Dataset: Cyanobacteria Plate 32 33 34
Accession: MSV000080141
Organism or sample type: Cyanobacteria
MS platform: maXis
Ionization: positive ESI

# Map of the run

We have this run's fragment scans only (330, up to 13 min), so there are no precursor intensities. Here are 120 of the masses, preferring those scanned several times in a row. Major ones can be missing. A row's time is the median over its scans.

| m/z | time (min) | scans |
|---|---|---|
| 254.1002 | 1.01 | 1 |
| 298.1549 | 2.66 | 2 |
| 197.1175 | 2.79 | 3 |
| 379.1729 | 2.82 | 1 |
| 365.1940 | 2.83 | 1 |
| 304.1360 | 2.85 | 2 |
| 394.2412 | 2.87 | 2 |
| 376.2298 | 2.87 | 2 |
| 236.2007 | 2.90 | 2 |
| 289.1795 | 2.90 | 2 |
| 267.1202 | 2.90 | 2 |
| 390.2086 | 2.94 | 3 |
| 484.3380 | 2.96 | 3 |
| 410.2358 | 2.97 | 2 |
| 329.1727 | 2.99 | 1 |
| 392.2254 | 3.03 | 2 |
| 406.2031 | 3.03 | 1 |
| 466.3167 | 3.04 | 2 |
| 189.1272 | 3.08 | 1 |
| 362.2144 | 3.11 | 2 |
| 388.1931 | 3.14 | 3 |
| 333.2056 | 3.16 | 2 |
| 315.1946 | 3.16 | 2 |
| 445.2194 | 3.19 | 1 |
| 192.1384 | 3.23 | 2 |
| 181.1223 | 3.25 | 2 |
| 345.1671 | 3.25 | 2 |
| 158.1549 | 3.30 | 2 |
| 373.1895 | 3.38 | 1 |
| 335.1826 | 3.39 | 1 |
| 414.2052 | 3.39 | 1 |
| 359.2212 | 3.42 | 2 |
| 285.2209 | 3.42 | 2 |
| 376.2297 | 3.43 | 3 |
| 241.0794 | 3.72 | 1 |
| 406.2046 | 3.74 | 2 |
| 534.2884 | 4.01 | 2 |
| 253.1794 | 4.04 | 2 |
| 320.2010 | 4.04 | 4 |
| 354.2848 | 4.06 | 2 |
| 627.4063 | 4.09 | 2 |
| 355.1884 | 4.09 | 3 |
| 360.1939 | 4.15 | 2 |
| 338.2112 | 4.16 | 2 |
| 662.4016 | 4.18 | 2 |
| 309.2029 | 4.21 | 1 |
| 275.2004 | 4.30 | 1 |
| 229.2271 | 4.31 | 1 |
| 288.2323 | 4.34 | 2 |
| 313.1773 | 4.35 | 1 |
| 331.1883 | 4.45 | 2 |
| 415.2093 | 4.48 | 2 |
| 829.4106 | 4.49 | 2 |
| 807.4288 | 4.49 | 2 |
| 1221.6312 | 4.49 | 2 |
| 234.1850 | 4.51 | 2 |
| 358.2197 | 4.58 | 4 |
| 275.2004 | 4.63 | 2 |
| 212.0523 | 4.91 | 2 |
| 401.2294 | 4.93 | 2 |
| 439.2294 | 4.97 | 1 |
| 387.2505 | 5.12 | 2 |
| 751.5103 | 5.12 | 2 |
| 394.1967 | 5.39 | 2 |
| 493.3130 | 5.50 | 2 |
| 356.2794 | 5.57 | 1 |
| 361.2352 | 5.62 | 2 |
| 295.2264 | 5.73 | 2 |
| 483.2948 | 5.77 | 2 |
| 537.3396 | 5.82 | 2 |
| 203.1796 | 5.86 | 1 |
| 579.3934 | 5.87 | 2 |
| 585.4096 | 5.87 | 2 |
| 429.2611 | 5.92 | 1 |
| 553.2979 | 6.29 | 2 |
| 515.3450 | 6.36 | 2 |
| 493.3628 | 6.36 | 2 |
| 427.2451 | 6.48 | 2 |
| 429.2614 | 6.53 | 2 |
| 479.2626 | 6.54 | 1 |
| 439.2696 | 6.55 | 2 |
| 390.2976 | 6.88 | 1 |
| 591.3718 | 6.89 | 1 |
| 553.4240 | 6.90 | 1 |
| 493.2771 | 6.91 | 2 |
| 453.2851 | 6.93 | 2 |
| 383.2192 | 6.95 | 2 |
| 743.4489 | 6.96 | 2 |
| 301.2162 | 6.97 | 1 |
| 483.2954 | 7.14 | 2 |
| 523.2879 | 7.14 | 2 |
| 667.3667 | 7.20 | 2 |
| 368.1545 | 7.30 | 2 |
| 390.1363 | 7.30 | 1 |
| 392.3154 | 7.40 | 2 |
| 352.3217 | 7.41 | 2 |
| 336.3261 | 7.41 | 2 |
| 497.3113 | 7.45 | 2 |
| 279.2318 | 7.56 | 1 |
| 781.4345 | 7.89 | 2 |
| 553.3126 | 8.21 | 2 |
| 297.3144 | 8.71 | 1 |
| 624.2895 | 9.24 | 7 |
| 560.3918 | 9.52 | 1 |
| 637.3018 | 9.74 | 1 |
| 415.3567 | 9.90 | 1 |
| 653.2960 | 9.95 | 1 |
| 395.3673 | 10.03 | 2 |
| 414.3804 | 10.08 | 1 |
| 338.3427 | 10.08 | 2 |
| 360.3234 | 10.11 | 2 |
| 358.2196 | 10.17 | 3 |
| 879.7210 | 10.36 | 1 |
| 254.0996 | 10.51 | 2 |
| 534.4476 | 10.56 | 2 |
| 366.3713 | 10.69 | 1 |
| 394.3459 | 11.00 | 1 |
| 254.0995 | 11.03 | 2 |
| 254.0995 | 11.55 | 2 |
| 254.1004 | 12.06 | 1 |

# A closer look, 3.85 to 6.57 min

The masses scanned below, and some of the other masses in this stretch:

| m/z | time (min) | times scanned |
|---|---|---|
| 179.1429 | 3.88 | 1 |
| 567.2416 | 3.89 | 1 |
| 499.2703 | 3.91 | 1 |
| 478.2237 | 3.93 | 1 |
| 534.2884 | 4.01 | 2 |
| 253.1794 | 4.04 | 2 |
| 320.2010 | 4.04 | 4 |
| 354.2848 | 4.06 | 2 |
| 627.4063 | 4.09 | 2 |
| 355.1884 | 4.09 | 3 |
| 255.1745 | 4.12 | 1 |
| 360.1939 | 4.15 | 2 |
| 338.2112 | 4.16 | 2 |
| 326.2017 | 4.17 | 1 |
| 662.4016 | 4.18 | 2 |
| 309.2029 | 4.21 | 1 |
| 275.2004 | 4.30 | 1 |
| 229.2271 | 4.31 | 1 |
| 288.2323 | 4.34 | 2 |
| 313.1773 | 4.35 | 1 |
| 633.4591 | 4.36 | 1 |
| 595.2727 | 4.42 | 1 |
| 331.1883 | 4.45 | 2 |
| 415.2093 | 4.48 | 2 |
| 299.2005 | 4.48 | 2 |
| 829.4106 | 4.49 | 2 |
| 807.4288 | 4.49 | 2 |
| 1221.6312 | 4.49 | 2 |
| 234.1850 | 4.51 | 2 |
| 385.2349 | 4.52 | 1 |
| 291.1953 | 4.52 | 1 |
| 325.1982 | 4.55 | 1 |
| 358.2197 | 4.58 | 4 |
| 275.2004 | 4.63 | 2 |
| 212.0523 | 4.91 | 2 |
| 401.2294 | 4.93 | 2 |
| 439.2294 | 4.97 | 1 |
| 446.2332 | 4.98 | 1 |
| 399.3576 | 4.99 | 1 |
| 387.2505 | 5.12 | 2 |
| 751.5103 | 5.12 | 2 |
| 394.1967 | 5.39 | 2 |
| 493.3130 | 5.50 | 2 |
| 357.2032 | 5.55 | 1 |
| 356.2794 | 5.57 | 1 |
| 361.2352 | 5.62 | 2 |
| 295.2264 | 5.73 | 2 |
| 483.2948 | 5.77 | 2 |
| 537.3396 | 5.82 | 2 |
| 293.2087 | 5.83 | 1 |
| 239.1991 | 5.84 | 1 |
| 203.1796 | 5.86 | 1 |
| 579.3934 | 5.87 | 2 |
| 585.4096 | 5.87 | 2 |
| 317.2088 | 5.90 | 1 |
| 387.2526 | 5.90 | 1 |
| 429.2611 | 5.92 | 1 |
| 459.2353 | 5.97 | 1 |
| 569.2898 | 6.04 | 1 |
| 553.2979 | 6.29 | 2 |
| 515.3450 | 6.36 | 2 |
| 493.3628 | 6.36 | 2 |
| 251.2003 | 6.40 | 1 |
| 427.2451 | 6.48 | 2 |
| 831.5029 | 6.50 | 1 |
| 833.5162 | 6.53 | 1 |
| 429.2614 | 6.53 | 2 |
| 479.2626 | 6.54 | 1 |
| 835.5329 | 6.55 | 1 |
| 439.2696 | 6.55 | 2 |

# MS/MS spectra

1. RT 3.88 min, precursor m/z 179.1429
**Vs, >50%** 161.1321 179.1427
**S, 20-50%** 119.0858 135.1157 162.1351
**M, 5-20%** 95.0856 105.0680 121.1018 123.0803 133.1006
Composition C12H19O+; not identified further. Confidence 1.00.
Peak assignments:
  95.0856 C7H11+
  119.0858 C9H11+
  121.1018 C9H13+
  123.0803 C8H11O+
  133.1006 C10H13+
  135.1157 C10H15+
  161.1321 C12H17+
  179.1427 precursor

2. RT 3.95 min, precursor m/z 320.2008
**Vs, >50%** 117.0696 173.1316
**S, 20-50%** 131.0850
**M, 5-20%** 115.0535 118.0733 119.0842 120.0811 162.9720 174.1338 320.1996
Composition C22H26NO+; not identified further. Confidence 0.94.
Peak assignments:
  115.0535 C9H7+
  117.0696 C9H9+
  120.0811 C8H10N+
  131.0850 C10H11+
  173.1316 C13H17+
  320.1996 precursor

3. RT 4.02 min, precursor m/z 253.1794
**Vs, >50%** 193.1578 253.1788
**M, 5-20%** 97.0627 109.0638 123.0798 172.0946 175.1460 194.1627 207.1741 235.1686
Composition C15H25O3+; not identified further. Confidence 0.99.
Peak assignments:
  109.0638 C7H9O+
  123.0798 C8H11O+
  193.1578 C13H21O+
  207.1741 C14H23O+
  235.1686 C15H23O2+
  253.1788 precursor

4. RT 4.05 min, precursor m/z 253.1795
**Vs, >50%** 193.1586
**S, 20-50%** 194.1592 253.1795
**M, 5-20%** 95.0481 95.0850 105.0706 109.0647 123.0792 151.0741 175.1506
Likely formula C15H24O3 ([M+H]+, ion C15H25O3+). Confidence 0.70.
Peak assignments:
  95.0481 C6H7O+
  95.0850 C7H11+
  105.0706 C8H9+
  109.0647 C7H9O+
  193.1586 C13H21O+
  253.1795 precursor

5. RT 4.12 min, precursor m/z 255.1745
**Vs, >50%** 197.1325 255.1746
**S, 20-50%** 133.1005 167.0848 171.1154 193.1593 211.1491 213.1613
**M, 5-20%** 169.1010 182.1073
Composition C18H23O+; not identified further.

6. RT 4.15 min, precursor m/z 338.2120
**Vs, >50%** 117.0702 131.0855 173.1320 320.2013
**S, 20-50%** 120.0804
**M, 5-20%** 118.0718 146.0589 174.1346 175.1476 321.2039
Likely formula C22H27NO2 ([M+H]+, ion C22H28NO2+). Confidence 0.90. Likely class: Benzene and substituted derivatives.
Peak assignments:
  117.0702 C9H9+
  120.0804 C8H10N+
  131.0855 C10H11+
  146.0589 C9H8NO+
  173.1320 C13H17+
  175.1476 C13H19+
  320.2013 C22H26NO+

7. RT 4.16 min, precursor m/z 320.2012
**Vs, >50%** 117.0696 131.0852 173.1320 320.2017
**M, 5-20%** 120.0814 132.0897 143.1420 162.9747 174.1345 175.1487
Composition C22H26NO+; not identified further. Confidence 0.94.
Peak assignments:
  117.0696 C9H9+
  120.0814 C8H10N+
  131.0852 C10H11+
  143.1420 C9H19O+
  173.1320 C13H17+
  175.1487 C13H19+
  320.2017 precursor

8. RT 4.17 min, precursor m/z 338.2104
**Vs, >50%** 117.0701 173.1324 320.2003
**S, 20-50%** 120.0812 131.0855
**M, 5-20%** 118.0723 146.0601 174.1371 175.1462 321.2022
Likely formula C22H27NO2 ([M+H]+, ion C22H28NO2+). Confidence 0.90. Likely class: Benzene and substituted derivatives.
Peak assignments:
  117.0701 C9H9+
  120.0812 C8H10N+
  131.0855 C10H11+
  146.0601 C9H8NO+
  173.1324 C13H17+
  320.2003 C22H26NO+

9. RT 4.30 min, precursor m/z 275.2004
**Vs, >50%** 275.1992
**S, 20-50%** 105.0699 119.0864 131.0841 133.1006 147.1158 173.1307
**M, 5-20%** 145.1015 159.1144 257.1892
Composition C18H27O2+; not identified further. Confidence 0.99.
Peak assignments:
  105.0699 C8H9+
  119.0864 C9H11+
  133.1006 C10H13+
  145.1015 C11H13+
  147.1158 C11H15+
  257.1892 C18H25O+
  275.1992 precursor

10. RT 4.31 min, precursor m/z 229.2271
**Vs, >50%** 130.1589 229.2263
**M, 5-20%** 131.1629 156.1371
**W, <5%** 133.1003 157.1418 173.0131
Likely formula C13H28N2O ([M+H]+, ion C13H29N2O+). Confidence 1.00.
Possible structures for C13H28N2O [M+H]+ (probability):
  1,1,3-tributylurea, CCCCNC(=O)N(CCCC)CCCC (0.14)
  other (0.86)
Peak assignments:
  130.1589 C8H20N+
  156.1371 C9H18NO+
  229.2263 precursor

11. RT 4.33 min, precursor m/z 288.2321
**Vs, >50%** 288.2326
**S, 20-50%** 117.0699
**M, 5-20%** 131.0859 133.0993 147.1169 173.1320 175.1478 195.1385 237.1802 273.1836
Composition C19H30NO+; not identified further. Confidence 0.90.
Possible structures for C19H29NO [M+H]+ (probability):
  CC12C=CC(O)CC1=CCC1C2CCC2(C)C(N)CCC12 (0.06)
  CC1=CCC2C3CCC4NC(=O)CCC4(C)C3CCC12C (0.06)
  CC12CCC3C(CC=C4CC(N)CCC43C)C1CCC2=O (0.05)
  other (0.83)
Peak assignments:
  117.0699 C9H9+
  131.0859 C10H11+
  147.1169 C11H15+
  173.1320 C13H17+
  175.1478 C13H19+
  288.2326 precursor

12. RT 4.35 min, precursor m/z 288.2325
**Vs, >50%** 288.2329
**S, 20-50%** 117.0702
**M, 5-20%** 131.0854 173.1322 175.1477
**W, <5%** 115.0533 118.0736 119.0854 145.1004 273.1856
Composition C19H30NO+; not identified further. Confidence 1.00.
Peak assignments:
  115.0533 C9H7+
  117.0702 C9H9+
  119.0854 C9H11+
  131.0854 C10H11+
  145.1004 C11H13+
  173.1322 C13H17+
  175.1477 C13H19+
  288.2329 precursor

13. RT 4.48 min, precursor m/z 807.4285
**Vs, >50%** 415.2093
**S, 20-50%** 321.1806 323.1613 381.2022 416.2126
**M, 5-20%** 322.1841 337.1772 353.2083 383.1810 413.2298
Composition C44H64NaO12+; not identified further. Confidence 0.98.
Peak assignments:
  321.1806 C20H26NaO2+
  323.1613 C19H24NaO3+
  337.1772 C20H26NaO3+
  353.2083 C21H30NaO3+
  381.2022 C22H30NaO4+

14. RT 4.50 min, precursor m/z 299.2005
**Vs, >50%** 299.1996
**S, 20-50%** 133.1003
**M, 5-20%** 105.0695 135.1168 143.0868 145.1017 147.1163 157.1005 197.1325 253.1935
Composition C20H27O2+; not identified further. Confidence 1.00.
Peak assignments:
  105.0695 C8H9+
  133.1003 C10H13+
  135.1168 C10H15+
  145.1017 C11H13+
  147.1163 C11H15+
  157.1005 C12H13+
  197.1325 C15H17+
  253.1935 C19H25+
  299.1996 precursor

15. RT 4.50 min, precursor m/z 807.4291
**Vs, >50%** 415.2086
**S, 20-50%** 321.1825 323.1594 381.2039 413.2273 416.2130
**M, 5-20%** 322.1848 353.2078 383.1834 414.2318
Composition C44H64NaO12+; not identified further. Confidence 0.98.
Peak assignments:
  323.1594 C19H24NaO3+
  353.2078 C21H30NaO3+

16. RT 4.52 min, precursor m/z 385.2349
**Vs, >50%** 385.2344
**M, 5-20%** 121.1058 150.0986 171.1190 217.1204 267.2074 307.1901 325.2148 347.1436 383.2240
Tentative composition C22H34NaO4+. Confidence 0.84.
Possible structures for C22H34O4 [M+Na]+ (probability):
  CC(=O)OC1CC2C(C)(CO)CCCC2(C)C2CCC3(C)C=CC12C3O (0.11)
  CC(=O)OC1CC2C3(C=CC1(CO)C3)CCC1C(C)(C)CCC(O)C12C (0.05)
  CC(=O)OC1CCC(C)(C)C2CCC34C=CC(CO)(C3)C(O)CC4C12C (0.04)
  other (0.80)
Peak assignments:
  217.1204 C12H18NaO2+
  307.1901 C18H27O4+
  385.2344 precursor

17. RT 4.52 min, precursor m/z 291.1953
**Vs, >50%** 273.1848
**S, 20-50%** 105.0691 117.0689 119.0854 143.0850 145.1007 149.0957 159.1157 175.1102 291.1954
Composition C18H27O3+; not identified further. Confidence 1.00.
Possible structures for C18H26O3 [M+H]+ (probability):
  Ecklonialactone A, CCC1OC(=O)CCCCC=CCC=CC2C1CC1OC12 (0.23)
  CCC1OC2C3CC1C2C=CCC=CCCCCC(=O)O3 (0.06)
  cymatherelactone, CCC1OC(=O)CCCCC=CC2C(CC3OC32)C2CC12 (0.04)
  other (0.67)
Peak assignments:
  105.0691 C8H9+
  117.0689 C9H9+
  119.0854 C9H11+
  143.0850 C11H11+
  145.1007 C11H13+
  149.0957 C10H13O+
  159.1157 C12H15+
  273.1848 C18H25O2+
  291.1954 precursor

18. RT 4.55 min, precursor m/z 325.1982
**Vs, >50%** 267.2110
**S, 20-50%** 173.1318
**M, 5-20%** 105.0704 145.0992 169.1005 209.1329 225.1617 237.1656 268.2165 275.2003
Fragments with one fitting formula: 173.1318 C13H17+, 169.1005 C13H13+, 105.0704 C8H9+. No formula scored well. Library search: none.

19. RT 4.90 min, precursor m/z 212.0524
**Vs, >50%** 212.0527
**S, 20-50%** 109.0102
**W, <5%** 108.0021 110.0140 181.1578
Composition C13H10NS+; not identified further. Confidence 0.97. Likely class: Benzothiazoles.
Peak assignments:
  109.0102 C6H5S+
  212.0527 precursor

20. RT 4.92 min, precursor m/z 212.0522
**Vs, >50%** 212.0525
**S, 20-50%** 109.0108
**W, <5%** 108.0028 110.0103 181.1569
Composition C13H10NS+; not identified further. Confidence 0.97. Likely class: Benzothiazoles.
Peak assignments:
  108.0028 C6H4S+•
  109.0108 C6H5S+
  212.0525 precursor

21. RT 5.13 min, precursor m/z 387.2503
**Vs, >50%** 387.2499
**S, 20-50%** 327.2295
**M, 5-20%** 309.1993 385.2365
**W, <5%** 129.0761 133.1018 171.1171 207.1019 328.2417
Likely formula C22H36O4 ([M+Na]+, ion C22H36NaO4+). Confidence 0.97. Likely class: Prenol lipids.
Possible structures for C22H36O4 [M+Na]+ (probability):
  CC(=O)OCC1=CCCC2C1(C)CCC(C)C2(C)CCC(C)CC(=O)O (0.27)
  CC(=O)OC1CC(C)(C(O)CO)CC2CCC34CC3(C)CCCC4C21C (0.07)
  C=CC(=C)CCC1C(C)(O)CC(OC(C)=O)C2C(C)(CO)CCCC12C (0.04)
  CC(=O)OC1CC(C)(C(O)CO)CC2CCC3C(=CCCC3(C)C)C21C (0.04)
  other (0.58)
Peak assignments:
  133.1018 C10H13+
  171.1171 C13H15+
  207.1019 C12H15O3+
  327.2295 C20H32NaO2+
  328.2417 C22H32O2+•
  387.2499 precursor

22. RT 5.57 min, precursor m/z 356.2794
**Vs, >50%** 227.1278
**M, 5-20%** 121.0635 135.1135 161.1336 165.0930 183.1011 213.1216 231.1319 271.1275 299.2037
Composition C20H38NO4+; not identified further. Confidence 0.93.
Peak assignments:
  183.1011 C10H15O3+
  227.1278 C12H19O4+

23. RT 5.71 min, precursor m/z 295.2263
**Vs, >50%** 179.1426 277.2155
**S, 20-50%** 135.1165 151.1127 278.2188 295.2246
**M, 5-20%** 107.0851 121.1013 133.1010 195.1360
Likely formula C18H30O3 ([M+H]+, ion C18H31O3+). Confidence 0.91.
Peak assignments:
  107.0851 C8H11+
  121.1013 C9H13+
  133.1010 C10H13+
  135.1165 C10H15+
  151.1127 C10H15O+
  179.1426 C12H19O+
  277.2155 C18H29O2+
  295.2246 precursor

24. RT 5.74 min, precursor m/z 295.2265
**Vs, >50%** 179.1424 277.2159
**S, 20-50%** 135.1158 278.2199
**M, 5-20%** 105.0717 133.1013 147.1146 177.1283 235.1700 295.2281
[M+H]+ of C18H30O3. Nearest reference: FA 18:3;O; the fit is partial. The places of the oxygens and of any double bond are not determined. Class: fatty acid.
Peak assignments:
  133.1013 C10H13+
  135.1158 C10H15+
  177.1283 C12H17O+
  179.1424 C12H19O+
  235.1700 C15H23O2+
  277.2159 C18H29O2+
  295.2281 precursor

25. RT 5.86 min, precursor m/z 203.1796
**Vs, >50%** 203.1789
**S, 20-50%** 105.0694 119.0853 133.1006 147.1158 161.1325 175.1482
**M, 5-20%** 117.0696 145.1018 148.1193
Composition C15H23+; not identified further. Confidence 1.00.
Peak assignments:
  105.0694 C8H9+
  117.0696 C9H9+
  119.0853 C9H11+
  133.1006 C10H13+
  145.1018 C11H13+
  147.1158 C11H15+
  161.1325 C12H17+
  175.1482 C13H19+
  203.1789 precursor

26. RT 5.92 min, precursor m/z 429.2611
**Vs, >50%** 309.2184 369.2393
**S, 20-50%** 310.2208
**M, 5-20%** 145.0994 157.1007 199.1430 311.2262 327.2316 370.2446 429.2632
Likely formula C24H38O5 ([M+Na]+, ion C24H38NaO5+). Confidence 0.96.
Peak assignments:
  157.1007 C12H13+
  309.2184 C20H30NaO+
  327.2316 C22H31O2+
  369.2393 C22H34NaO3+
  429.2632 precursor

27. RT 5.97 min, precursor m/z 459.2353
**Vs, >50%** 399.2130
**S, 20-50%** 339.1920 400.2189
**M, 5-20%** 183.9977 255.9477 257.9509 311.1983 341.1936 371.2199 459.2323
Likely formula C24H36O7 ([M+Na]+, ion C24H36NaO7+). Confidence 0.94. Likely class: Prenol lipids.
Peak assignments:
  339.1920 C20H28NaO3+
  399.2130 C22H32NaO5+
  459.2323 precursor

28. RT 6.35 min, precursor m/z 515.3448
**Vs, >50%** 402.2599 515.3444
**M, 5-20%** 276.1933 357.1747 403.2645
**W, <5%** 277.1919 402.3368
Composition C28H48N2NaO5+; not identified further. Confidence 0.95. Likely class: Carboxylic acids and derivatives. This ion alone may not settle the call.
Peak assignments:
  276.1933 C15H27NNaO2+
  402.2599 C22H37NNaO4+
  515.3444 precursor

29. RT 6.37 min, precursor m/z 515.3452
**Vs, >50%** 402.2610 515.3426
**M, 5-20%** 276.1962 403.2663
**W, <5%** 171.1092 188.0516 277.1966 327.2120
Composition C28H48N2NaO5+; not identified further. Confidence 0.95. Likely class: Carboxylic acids and derivatives. This ion alone may not settle the call.
Peak assignments:
  171.1092 C6H16N2NaO2+
  188.0516 C5H11NNaO5+
  276.1962 C17H26NO2+
  277.1966 C21H25+
  327.2120 C16H32NaO5+
  515.3426 precursor

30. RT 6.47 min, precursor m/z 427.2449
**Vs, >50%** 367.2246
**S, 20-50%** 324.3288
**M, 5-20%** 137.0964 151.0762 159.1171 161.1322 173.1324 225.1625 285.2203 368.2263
Likely formula C24H36O5 ([M+Na]+, ion C24H36NaO5+). Confidence 0.92.
Peak assignments:
  137.0964 C9H13O+
  151.0762 C9H11O2+
  159.1171 C12H15+
  161.1322 C12H17+
  173.1324 C13H17+
  367.2246 C22H32NaO3+

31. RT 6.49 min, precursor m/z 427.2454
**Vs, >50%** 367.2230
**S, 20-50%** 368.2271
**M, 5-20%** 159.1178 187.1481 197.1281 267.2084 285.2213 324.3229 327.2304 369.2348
Likely formula C24H36O5 ([M+Na]+, ion C24H36NaO5+). Confidence 0.93.
Peak assignments:
  159.1178 C12H15+
  187.1481 C14H19+
  285.2213 C20H29O+
  367.2230 C22H32NaO3+

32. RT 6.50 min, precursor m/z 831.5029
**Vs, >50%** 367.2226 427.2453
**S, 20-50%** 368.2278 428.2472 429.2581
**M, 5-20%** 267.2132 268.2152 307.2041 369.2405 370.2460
Appears at about the same time as scan 30, and together they fit one molecule, C24H36O5, as [M+Na]+ there and [2M+Na]+ here. That would make the ion C48H72NaO10+.
Peak assignments:
  367.2226 C22H32NaO3+
  370.2460 C22H35NaO3+•

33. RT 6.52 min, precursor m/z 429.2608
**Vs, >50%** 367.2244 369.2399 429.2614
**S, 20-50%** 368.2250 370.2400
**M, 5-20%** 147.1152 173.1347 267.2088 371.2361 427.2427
Likely formula C24H38O5 ([M+Na]+, ion C24H38NaO5+). Confidence 0.94.
Peak assignments:
  369.2399 C22H34NaO3+
  429.2614 precursor

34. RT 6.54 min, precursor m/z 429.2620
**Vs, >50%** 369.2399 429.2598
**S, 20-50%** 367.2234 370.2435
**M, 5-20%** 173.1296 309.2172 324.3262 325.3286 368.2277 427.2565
Likely formula C24H38O5 ([M+Na]+, ion C24H38NaO5+). Confidence 0.93.
Peak assignments:
  309.2172 C20H30NaO+
  367.2234 C22H32NaO3+
  369.2399 C22H34NaO3+

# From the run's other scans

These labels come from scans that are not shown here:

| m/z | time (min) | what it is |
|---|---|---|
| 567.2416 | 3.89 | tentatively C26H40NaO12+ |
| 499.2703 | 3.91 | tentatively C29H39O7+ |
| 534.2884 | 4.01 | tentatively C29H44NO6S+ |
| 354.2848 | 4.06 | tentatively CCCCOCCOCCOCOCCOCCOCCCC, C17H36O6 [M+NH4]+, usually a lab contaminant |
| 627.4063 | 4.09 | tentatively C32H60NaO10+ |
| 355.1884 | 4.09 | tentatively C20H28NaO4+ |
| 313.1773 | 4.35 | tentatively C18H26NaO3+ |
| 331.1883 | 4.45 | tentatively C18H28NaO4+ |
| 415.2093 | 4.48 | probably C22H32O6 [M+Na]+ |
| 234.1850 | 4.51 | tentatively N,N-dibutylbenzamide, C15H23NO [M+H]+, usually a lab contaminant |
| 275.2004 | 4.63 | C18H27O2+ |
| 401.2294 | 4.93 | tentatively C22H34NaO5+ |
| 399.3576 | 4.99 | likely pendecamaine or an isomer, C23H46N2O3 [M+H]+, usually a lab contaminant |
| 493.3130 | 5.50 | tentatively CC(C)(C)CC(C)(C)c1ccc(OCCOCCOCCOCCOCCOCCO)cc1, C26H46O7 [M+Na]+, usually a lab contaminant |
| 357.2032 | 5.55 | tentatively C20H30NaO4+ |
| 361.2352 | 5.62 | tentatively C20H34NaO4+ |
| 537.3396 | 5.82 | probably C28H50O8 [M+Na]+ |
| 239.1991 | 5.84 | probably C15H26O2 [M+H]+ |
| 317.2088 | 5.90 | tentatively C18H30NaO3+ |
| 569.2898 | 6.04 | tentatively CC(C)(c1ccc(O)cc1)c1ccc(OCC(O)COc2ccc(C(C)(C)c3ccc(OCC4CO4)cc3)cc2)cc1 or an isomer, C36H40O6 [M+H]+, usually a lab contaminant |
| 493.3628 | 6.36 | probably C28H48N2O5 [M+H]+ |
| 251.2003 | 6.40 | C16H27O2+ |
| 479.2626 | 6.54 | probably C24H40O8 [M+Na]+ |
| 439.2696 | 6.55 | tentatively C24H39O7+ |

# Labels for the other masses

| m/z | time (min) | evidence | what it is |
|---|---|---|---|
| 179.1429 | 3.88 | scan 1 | C12H19O+ |
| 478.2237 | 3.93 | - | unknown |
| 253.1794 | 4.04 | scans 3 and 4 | probably C15H24O3 [M+H]+ |
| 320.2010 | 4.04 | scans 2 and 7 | C22H26NO+ |
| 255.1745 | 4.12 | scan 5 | probably C18H23O+ |
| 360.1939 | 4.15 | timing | probably [M+Na]+ of the molecule that gives 338.2112 (C22H27NO2) |
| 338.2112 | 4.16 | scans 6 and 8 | probably C22H27NO2 [M+H]+ |
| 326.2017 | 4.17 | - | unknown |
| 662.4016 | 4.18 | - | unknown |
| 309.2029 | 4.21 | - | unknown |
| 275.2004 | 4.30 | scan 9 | C18H27O2+ |
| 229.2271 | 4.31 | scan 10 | probably C13H28N2O [M+H]+ |
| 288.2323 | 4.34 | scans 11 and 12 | C19H30NO+ |
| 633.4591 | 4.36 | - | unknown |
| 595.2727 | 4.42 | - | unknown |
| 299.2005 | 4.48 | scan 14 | C20H27O2+ |
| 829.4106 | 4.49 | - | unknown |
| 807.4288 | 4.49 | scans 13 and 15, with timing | probably [2M+Na]+ of the molecule that gives 415.2093 (C22H32O6) |
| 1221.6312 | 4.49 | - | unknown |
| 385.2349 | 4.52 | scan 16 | tentatively C22H34NaO4+ |
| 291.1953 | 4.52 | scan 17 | C18H27O3+ |
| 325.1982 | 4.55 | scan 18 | unknown |
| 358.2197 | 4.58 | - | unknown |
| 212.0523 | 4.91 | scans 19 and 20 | C13H10NS+ |
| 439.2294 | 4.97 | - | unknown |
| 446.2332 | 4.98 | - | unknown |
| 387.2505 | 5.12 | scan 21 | probably C22H36O4 [M+Na]+ |
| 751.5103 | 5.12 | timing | probably [2M+Na]+ of the molecule that gives 387.2505 (C22H36O4) |
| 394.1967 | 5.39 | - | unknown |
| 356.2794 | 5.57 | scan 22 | C20H38NO4+ |
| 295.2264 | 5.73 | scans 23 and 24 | tentatively FA 18:3;O or an isomer, C18H30O3 [M+H]+ |
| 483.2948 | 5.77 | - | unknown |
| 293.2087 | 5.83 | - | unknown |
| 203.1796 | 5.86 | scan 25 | C15H23+ |
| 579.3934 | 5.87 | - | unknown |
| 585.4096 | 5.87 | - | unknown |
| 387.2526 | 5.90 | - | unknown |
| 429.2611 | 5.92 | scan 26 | probably C24H38O5 [M+Na]+ |
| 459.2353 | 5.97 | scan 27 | probably C24H36O7 [M+Na]+ |
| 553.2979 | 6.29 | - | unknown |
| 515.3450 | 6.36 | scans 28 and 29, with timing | probably [M+Na]+ of the molecule that gives 493.3628 (C28H48N2O5) |
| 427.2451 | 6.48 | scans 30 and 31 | probably C24H36O5 [M+Na]+ |
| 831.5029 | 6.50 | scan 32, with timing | probably [2M+Na]+ of the molecule that gives 427.2451 (C24H36O5) |
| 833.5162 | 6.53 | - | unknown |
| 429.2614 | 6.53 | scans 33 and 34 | probably C24H38O5 [M+Na]+ |
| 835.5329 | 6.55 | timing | probably [2M+Na]+ of the molecule that gives 429.2614 (C24H38O5) |

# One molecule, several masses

- At 4.16 min, 2 masses probably come from one molecule, C22H27NO2: 338.2112 [M+H]+ and 360.1939 [M+Na]+.
- At 4.48 min, 2 masses probably come from one molecule, C22H32O6: 415.2093 [M+Na]+ and 807.4288 [2M+Na]+.
- At 5.12 min, 2 masses probably come from one molecule, C22H36O4: 387.2505 [M+Na]+ and 751.5103 [2M+Na]+.
- At 6.36 min, 2 masses probably come from one molecule, C28H48N2O5: 493.3628 [M+H]+ and 515.3450 [M+Na]+.
- At 6.48 min, 2 masses probably come from one molecule, C24H36O5: 427.2451 [M+Na]+ and 831.5029 [2M+Na]+.
- At 6.53 min, 2 masses probably come from one molecule, C24H38O5: 429.2614 [M+Na]+ and 835.5329 [2M+Na]+.